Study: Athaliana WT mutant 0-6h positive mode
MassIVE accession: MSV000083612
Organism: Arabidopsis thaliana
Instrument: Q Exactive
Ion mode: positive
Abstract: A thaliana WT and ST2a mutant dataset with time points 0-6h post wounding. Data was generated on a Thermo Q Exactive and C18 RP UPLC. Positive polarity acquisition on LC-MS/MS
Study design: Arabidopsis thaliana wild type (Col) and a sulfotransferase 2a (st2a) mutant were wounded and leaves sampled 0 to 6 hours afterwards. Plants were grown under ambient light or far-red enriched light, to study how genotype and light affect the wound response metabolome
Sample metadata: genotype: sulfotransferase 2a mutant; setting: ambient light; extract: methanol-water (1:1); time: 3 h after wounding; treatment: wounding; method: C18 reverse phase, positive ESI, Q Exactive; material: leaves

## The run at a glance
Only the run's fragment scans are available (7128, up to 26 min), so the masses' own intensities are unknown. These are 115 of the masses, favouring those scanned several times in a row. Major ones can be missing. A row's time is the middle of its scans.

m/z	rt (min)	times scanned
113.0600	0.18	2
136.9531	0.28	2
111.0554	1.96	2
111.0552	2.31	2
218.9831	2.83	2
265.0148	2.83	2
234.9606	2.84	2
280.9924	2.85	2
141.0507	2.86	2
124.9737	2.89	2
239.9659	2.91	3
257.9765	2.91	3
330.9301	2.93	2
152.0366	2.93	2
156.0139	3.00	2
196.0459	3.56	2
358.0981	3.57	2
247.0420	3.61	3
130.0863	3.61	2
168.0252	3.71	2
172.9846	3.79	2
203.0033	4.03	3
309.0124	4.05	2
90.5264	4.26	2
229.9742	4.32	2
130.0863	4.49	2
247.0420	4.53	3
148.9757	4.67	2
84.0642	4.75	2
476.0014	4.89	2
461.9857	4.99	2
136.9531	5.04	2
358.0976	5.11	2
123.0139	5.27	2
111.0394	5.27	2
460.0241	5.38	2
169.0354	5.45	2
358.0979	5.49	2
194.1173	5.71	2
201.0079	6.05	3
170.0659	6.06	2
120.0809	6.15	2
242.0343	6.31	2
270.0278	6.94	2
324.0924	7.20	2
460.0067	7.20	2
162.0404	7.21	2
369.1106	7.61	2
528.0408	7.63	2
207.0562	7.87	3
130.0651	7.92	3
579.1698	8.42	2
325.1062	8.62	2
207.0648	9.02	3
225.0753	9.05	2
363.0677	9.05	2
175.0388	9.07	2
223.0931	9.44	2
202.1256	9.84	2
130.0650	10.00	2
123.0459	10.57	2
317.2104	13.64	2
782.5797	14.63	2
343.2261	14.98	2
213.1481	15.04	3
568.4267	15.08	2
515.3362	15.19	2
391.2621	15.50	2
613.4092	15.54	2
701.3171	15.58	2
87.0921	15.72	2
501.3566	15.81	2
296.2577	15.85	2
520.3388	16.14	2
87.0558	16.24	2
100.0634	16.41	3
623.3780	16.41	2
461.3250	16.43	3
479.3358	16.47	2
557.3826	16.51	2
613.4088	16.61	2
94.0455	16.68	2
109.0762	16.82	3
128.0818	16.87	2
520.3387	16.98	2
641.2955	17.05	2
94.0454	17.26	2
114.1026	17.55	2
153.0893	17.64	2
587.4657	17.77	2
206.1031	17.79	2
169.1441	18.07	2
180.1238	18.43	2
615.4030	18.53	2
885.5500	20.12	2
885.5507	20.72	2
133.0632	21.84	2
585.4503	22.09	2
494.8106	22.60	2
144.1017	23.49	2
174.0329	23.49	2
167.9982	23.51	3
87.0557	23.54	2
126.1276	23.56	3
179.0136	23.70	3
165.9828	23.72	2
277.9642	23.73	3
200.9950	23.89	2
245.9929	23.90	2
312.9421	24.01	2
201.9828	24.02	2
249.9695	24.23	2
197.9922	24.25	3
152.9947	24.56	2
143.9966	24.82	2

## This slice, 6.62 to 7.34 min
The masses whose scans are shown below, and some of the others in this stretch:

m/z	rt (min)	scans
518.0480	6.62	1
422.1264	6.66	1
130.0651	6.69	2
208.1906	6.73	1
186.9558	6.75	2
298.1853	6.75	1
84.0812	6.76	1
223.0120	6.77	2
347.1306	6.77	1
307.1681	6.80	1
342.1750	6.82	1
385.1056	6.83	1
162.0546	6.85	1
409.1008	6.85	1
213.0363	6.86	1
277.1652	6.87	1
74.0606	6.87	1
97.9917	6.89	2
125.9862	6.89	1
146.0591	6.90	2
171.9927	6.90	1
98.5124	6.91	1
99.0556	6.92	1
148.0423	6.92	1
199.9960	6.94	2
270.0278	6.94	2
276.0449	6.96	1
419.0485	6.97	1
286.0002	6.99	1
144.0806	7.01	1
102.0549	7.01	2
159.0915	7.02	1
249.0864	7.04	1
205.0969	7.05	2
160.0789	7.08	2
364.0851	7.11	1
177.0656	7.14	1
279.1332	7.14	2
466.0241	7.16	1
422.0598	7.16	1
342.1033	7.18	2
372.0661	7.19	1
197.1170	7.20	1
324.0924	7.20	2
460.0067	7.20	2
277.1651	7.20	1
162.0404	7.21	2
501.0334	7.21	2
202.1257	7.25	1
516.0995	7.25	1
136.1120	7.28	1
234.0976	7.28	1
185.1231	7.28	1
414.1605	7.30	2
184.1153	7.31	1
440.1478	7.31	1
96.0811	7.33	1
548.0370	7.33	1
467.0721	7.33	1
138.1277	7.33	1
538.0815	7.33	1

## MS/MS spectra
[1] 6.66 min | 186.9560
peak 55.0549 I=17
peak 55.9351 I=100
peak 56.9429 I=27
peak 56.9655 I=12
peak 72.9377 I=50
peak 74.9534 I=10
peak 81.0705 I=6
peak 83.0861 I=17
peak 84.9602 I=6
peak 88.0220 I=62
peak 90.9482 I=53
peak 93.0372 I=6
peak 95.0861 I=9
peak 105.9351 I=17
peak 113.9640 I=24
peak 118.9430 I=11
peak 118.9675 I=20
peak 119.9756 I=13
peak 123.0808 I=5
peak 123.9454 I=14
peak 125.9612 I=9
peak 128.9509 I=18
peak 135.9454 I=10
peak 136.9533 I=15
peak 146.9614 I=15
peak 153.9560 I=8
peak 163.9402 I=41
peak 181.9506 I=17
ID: Likely inorganic or metal-containing ion. Confidence 0.80.

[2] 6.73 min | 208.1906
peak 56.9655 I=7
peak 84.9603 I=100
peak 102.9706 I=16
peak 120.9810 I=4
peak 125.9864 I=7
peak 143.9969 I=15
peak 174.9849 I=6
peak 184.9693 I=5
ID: Tentative composition C10H26NO3+. The call may need more than this one scan. Some main peaks are unassigned, so the spectrum may be mixed.

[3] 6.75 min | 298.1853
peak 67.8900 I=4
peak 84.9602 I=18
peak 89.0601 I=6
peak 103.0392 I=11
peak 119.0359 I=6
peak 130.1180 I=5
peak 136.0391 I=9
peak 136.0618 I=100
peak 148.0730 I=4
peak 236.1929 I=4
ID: Small ions: 89.0601 C4H9O2+.

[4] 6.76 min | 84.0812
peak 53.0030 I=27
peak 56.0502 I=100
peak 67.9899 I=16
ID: Tentative composition C5H10N+. Confidence 0.81.
Possible structures for C5H9N [M+H]+ (probability): Pentanenitrile, CCCCC#N (7%) | 2-Methylbutyronitrile, CCC(C)C#N (4%) | 1-methyl-1-azaspiro[2.2]pentane, CN1CC12CC2 (3%) | not listed (86%)
Peak formulas, by exact mass: 56.0502: C3H6N+

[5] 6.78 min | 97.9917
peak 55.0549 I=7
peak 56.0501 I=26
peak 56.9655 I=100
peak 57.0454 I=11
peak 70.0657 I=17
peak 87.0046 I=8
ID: Not annotated.

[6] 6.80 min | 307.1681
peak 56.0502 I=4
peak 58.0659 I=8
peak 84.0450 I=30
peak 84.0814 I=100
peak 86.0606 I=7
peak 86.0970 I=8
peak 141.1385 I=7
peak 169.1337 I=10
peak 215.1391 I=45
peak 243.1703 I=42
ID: Ranked ion formulas (unconfirmed): C13H27N2O4S+ 0.80. Top candidate: [M+H]+ of C13H26N2O4S. Assuming C13H27N2O4S+: fragment formulas: 243.1703 C12H23N2O3+, 215.1391 C10H19N2O3+, 169.1337 C9H17N2O+, 141.1385 C8H17N2+, 86.0970 C5H12N+, 86.0606 C4H8NO+, 84.0814 C5H10N+, 84.0450 C4H6NO+, 58.0659 C3H8N+, 56.0502 C3H6N+.

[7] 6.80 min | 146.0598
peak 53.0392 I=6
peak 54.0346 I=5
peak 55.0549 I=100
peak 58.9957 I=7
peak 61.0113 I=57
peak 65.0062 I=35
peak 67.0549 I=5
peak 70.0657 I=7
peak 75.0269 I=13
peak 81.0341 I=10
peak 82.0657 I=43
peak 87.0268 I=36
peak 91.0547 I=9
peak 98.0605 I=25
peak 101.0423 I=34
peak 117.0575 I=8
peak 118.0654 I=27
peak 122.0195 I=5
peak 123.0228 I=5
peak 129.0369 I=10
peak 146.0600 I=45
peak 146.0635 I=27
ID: Tentative composition C9H8NO+.

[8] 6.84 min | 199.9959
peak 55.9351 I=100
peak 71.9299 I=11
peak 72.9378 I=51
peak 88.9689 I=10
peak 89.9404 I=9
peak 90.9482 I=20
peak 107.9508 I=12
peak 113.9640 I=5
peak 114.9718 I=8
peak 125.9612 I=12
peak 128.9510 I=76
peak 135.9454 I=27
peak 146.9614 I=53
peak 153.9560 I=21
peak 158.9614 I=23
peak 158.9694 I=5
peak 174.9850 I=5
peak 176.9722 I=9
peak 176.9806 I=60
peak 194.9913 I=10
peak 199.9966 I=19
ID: Likely inorganic or metal-containing ion. Confidence 0.80.

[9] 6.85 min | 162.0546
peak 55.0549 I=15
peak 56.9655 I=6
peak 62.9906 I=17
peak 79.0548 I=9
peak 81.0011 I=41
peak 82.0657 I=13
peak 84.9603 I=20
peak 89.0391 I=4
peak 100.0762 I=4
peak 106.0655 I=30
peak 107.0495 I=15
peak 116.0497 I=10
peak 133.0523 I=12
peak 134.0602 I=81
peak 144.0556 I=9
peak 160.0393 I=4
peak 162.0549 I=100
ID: C9H8NO2+; most likely C9H7NO2 as [M+H]+. No structure assigned. Confidence 0.86. Likely class: Indoles and derivatives.
Possible structures for C9H7NO2 [M+H]+ (probability): 5-hydroxy-1H-indole-3-carbaldehyde, O=Cc1c[nH]c2ccc(O)cc12 (10%) | 6-hydroxy-1H-indole-3-carbaldehyde, O=Cc1c[nH]c2cc(O)ccc12 (6%) | not listed (84%)
Peak formulas, by exact mass: 162.0549: C9H8NO2+ precursor | 134.0602: C8H8NO+ | 133.0523: C8H7NO+• | 116.0497: C8H6N+ | 107.0495: C7H7O+ | 106.0655: C7H8N+ | 89.0391: C7H5+ | 79.0548: C6H7+

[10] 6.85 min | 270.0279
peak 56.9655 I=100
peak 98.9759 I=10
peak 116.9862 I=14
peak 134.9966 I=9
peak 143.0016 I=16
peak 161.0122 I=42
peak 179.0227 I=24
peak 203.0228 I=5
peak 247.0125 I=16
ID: Likely calcium adduct ion: CaC9H12NO6+. Confidence 0.91.

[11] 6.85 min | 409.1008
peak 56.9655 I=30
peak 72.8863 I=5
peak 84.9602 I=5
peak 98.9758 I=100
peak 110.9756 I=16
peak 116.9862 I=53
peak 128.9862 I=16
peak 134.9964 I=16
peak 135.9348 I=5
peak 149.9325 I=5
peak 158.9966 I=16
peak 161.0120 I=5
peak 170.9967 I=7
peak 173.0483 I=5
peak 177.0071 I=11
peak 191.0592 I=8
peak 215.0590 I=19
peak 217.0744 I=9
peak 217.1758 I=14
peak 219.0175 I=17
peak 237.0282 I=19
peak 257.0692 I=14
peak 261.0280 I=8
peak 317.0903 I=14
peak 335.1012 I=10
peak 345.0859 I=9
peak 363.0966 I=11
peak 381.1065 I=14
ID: Likely calcium adduct ion: CaC14H25O11+. Confidence 0.82.

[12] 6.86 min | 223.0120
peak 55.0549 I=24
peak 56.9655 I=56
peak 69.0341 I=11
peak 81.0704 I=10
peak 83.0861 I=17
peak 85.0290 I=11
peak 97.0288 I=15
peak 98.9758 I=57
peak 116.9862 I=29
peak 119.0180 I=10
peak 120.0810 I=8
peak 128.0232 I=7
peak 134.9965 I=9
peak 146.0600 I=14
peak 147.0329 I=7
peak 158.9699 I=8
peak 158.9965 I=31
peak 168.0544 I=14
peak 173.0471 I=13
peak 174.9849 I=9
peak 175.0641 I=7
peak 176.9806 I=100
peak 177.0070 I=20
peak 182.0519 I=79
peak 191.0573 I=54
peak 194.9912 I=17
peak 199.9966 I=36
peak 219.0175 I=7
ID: Neutral losses: CH2O2 to 177.0070, CH2O2 + H2O to 158.9965. Small ions: 85.0290 C4H5O2+, 69.0341 C4H5O+.

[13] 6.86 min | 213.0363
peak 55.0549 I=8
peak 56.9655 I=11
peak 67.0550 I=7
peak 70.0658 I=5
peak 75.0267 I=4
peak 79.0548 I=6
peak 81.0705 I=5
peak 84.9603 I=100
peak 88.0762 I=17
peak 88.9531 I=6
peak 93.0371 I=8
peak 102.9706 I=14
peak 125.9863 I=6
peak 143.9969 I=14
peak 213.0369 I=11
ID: Tentative composition C7H10NaO6+. Some main peaks are unassigned, so the spectrum may be mixed.

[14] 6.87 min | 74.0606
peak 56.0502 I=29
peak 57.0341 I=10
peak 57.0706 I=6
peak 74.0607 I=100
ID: Tentative composition C3H8NO+. Confidence 0.89.
Possible structures for C3H7NO [M+H]+ (probability): 2-aminoprop-2-en-1-ol, C=C(N)CO (15%) | N-Methylacetamide, CNC(C)=O (11%) | Propanamide, CCC(N)=O (9%) | 3-aminoprop-2-en-1-ol, NC=CCO (8%) | Aminoacetone, CC(=O)CN (7%) | not listed (50%)
Peak formulas, by exact mass: 74.0607: C3H8NO+ precursor | 57.0341: C3H5O+ | 56.0502: C3H6N+

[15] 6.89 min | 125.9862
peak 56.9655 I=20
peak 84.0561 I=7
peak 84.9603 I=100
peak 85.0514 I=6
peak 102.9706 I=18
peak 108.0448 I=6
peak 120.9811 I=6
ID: Likely calcium adduct ion: CaC3H4NO2+. Confidence 0.65.

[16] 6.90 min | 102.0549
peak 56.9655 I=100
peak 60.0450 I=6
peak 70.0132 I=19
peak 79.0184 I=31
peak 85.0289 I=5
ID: Tentative composition C4H8NO2+. Some main peaks are unassigned, so the spectrum may be mixed.

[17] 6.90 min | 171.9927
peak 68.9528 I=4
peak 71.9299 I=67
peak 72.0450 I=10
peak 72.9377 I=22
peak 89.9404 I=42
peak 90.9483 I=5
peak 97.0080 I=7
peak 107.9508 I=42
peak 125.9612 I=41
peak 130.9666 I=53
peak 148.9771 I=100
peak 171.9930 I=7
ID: Likely inorganic or metal-containing ion. Confidence 0.80.

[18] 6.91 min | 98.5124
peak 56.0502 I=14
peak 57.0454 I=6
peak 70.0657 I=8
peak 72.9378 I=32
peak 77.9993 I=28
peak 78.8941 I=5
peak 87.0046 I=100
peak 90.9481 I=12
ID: No confident match or formula.

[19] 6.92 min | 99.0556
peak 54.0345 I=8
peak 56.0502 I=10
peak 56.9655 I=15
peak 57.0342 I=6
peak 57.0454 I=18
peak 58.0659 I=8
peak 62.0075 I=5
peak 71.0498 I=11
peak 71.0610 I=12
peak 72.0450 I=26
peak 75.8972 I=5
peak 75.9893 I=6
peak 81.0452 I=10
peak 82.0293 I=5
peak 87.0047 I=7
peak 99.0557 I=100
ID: C4H7N2O+; most likely C4H6N2O as [M+H]+. No structure assigned. Confidence 0.83.
Peak formulas, by exact mass: 99.0557: C4H7N2O+ precursor | 82.0293: C4H4NO+ | 81.0452: C4H5N2+ | 72.0450: C3H6NO+ | 71.0610: C3H7N2+ | 57.0454: C2H5N2+ | 57.0342: C3H5O+ | 56.0502: C3H6N+ | 54.0345: C3H4N+

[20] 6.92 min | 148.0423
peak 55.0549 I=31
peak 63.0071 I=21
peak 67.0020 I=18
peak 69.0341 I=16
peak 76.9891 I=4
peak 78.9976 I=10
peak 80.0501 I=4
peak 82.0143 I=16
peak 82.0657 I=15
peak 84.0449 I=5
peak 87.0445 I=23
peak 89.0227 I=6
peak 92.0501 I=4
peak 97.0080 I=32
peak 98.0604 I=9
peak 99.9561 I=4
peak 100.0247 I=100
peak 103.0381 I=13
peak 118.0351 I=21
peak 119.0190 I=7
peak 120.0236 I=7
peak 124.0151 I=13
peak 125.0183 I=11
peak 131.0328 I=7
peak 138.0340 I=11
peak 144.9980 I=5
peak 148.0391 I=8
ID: Small ions: 98.0604 C5H8NO+, 87.0445 C4H7O2+, 82.0657 C5H8N+, 69.0341 C4H5O+, 55.0549 C4H7+.

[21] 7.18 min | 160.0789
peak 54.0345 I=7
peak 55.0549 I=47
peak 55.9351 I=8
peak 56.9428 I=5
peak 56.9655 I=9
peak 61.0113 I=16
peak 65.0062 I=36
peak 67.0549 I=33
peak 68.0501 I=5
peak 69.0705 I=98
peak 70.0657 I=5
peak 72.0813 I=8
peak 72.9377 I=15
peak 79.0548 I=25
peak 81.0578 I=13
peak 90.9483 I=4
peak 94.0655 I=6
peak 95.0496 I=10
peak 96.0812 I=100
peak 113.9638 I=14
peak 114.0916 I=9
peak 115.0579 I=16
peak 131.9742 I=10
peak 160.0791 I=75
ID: Ion formula C7H14NOS+; adduct and structure open. Confidence 0.98.
Peak formulas, by exact mass: 160.0791: C7H14NOS+ precursor | 115.0579: C6H11S+ | 114.0916: C6H12NO+ | 96.0812: C6H10N+ | 95.0496: C6H7O+ | 94.0655: C6H8N+ | 79.0548: C6H7+ | 72.0813: C4H10N+ | 70.0657: C4H8N+ | 69.0705: C5H9+ | 68.0501: C4H6N+ | 67.0549: C5H7+ | 65.0062: CH5OS+ | 61.0113: C2H5S+ | 55.0549: C4H7+ | 54.0345: C3H4N+

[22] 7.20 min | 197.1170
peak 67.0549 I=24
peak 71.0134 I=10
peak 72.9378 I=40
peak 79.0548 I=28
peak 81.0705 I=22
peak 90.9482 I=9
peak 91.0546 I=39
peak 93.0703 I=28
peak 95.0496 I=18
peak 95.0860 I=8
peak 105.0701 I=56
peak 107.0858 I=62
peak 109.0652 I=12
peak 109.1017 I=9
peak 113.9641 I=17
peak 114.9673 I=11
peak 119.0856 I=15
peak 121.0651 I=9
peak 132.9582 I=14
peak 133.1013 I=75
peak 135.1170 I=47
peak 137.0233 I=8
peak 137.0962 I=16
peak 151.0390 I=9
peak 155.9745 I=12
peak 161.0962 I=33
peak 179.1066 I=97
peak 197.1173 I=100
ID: Formula C11H16O3, ion [M+H]+. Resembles Loliolide (C1(O)CC(C)(C)C2=CC(=O)OC2(C)C1) but not peak for peak; possibly an isomer. Class: Organoheterocyclic compounds / Benzofurans.
Peak formulas, by exact mass: 197.1173: C11H17O3+ precursor | 179.1066: C11H15O2+ | 161.0962: C11H13O+ | 137.0962: C9H13O+ | 135.1170: C10H15+ | 133.1013: C10H13+ | 121.0651: C8H9O+ | 119.0856: C9H11+ | 109.1017: C8H13+ | 109.0652: C7H9O+ | 107.0858: C8H11+ | 105.0701: C8H9+ | 95.0860: C7H11+ | 95.0496: C6H7O+ | 93.0703: C7H9+ | 91.0546: C7H7+ | 81.0705: C6H9+ | 79.0548: C6H7+

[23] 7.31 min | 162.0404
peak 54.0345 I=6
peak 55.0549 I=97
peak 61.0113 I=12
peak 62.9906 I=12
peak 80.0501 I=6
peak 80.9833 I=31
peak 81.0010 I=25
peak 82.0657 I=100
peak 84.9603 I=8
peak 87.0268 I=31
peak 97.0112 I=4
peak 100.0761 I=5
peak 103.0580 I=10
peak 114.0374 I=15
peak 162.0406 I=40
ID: C6H12NS2+; most likely C6H11NS2 as [M+H]+. No structure assigned. Confidence 0.96. Likely class: Organic disulfides.
Possible structures for C6H11NS2 [M+H]+ (probability): 5-(methyldisulfanyl)pentanenitrile, CSSCCCCC#N (17%) | 4-(Methylthio)butyl thiocyanate, CSCCCCSC#N (3%) | not listed (80%)
Peak formulas, by exact mass: 162.0406: C6H12NS2+ precursor | 114.0374: C5H8NS+ | 103.0580: C5H11S+ | 97.0112: C5H5S+ | 87.0268: C4H7S+ | 82.0657: C5H8N+ | 80.9833: CH5S2+ | 80.0501: C5H6N+ | 61.0113: C2H5S+ | 55.0549: C4H7+ | 54.0345: C3H4N+

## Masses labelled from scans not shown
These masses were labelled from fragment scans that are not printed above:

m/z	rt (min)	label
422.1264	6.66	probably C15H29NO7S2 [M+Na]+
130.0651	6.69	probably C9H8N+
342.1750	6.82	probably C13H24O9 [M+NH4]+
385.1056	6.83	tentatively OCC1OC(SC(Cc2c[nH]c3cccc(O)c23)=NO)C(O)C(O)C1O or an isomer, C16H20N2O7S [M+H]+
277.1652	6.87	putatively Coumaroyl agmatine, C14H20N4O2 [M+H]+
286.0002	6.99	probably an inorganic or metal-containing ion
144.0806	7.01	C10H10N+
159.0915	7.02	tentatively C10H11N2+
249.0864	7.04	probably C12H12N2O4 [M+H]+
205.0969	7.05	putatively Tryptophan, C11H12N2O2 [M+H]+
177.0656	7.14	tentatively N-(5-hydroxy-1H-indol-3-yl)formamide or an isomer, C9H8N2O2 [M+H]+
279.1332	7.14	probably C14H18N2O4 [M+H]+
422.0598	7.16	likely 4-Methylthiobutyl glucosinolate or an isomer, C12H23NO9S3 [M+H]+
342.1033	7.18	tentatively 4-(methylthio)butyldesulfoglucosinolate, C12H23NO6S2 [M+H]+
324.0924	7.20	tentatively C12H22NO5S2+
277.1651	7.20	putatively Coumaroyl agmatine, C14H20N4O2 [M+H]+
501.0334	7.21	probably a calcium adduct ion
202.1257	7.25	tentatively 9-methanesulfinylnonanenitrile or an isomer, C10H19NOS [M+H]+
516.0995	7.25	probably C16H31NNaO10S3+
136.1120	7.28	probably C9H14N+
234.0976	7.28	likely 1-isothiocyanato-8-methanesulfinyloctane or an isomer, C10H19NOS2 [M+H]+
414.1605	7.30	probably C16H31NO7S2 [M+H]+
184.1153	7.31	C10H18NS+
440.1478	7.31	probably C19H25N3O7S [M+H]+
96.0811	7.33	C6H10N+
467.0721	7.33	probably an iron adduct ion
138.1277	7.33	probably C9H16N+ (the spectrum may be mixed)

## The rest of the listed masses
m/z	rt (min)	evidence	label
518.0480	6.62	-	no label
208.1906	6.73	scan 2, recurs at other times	tentatively C10H26NO3+ (the spectrum may be mixed) (perhaps background, or a peak's tail)
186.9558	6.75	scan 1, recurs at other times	probably an inorganic or metal-containing ion (perhaps background, or a peak's tail)
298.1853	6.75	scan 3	no label
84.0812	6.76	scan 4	tentatively C5H10N+
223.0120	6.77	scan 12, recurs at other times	no label (perhaps background, or a peak's tail)
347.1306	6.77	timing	probably [M+Na]+ of the molecule that gives 342.1750 (C13H24O9)
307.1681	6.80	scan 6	no label
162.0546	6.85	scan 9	probably C9H7NO2 [M+H]+
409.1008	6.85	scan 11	probably a calcium adduct ion
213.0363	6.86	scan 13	tentatively C7H10NaO6+ (the spectrum may be mixed)
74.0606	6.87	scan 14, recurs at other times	tentatively C3H8NO+ (perhaps background, or a peak's tail)
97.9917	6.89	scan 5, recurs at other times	no label (perhaps background, or a peak's tail)
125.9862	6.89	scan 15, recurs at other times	probably a calcium adduct ion (perhaps background, or a peak's tail)
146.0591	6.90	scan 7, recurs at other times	tentatively C9H8NO+ (perhaps background, or a peak's tail)
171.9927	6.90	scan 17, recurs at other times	probably an inorganic or metal-containing ion (perhaps background, or a peak's tail)
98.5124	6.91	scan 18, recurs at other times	no label (perhaps background, or a peak's tail)
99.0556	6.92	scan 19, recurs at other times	probably C4H6N2O [M+H]+ (perhaps background, or a peak's tail)
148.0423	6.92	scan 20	no label
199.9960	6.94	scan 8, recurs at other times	probably an inorganic or metal-containing ion (perhaps background, or a peak's tail)
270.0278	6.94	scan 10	probably a calcium adduct ion
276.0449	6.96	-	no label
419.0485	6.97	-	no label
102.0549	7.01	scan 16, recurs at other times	tentatively C4H8NO2+ (the spectrum may be mixed) (perhaps background, or a peak's tail)
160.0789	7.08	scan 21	C7H14NOS+
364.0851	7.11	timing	probably [M+Na]+ of the molecule that gives 342.1033 (tentatively 4-(methylthio)butyldesulfoglucosinolate)
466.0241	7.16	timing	probably [M+2Na-H]+ of the molecule that gives 422.0598 (likely 4-Methylthiobutyl glucosinolate or an isomer)
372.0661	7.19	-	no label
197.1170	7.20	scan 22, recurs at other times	tentatively Loliolide or an isomer, C11H16O3 [M+H]+ (perhaps background, or a peak's tail)
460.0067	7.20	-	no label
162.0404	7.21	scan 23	probably C6H11NS2 [M+H]+
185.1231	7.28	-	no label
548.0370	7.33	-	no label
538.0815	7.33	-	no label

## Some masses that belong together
- At 6.82 min, 2 masses probably come from one molecule, C13H24O9: 342.1750 [M+NH4]+ and 347.1306 [M+Na]+.
- At 7.16 min, 2 masses probably come from one molecule, likely 4-Methylthiobutyl glucosinolate or an isomer (C12H23NO9S3): 422.0598 [M+H]+ and 466.0241 [M+2Na-H]+.
- At 7.18 min, 2 masses probably come from one molecule, tentatively 4-(methylthio)butyldesulfoglucosinolate (C12H23NO6S2): 342.1033 [M+H]+ and 364.0851 [M+Na]+.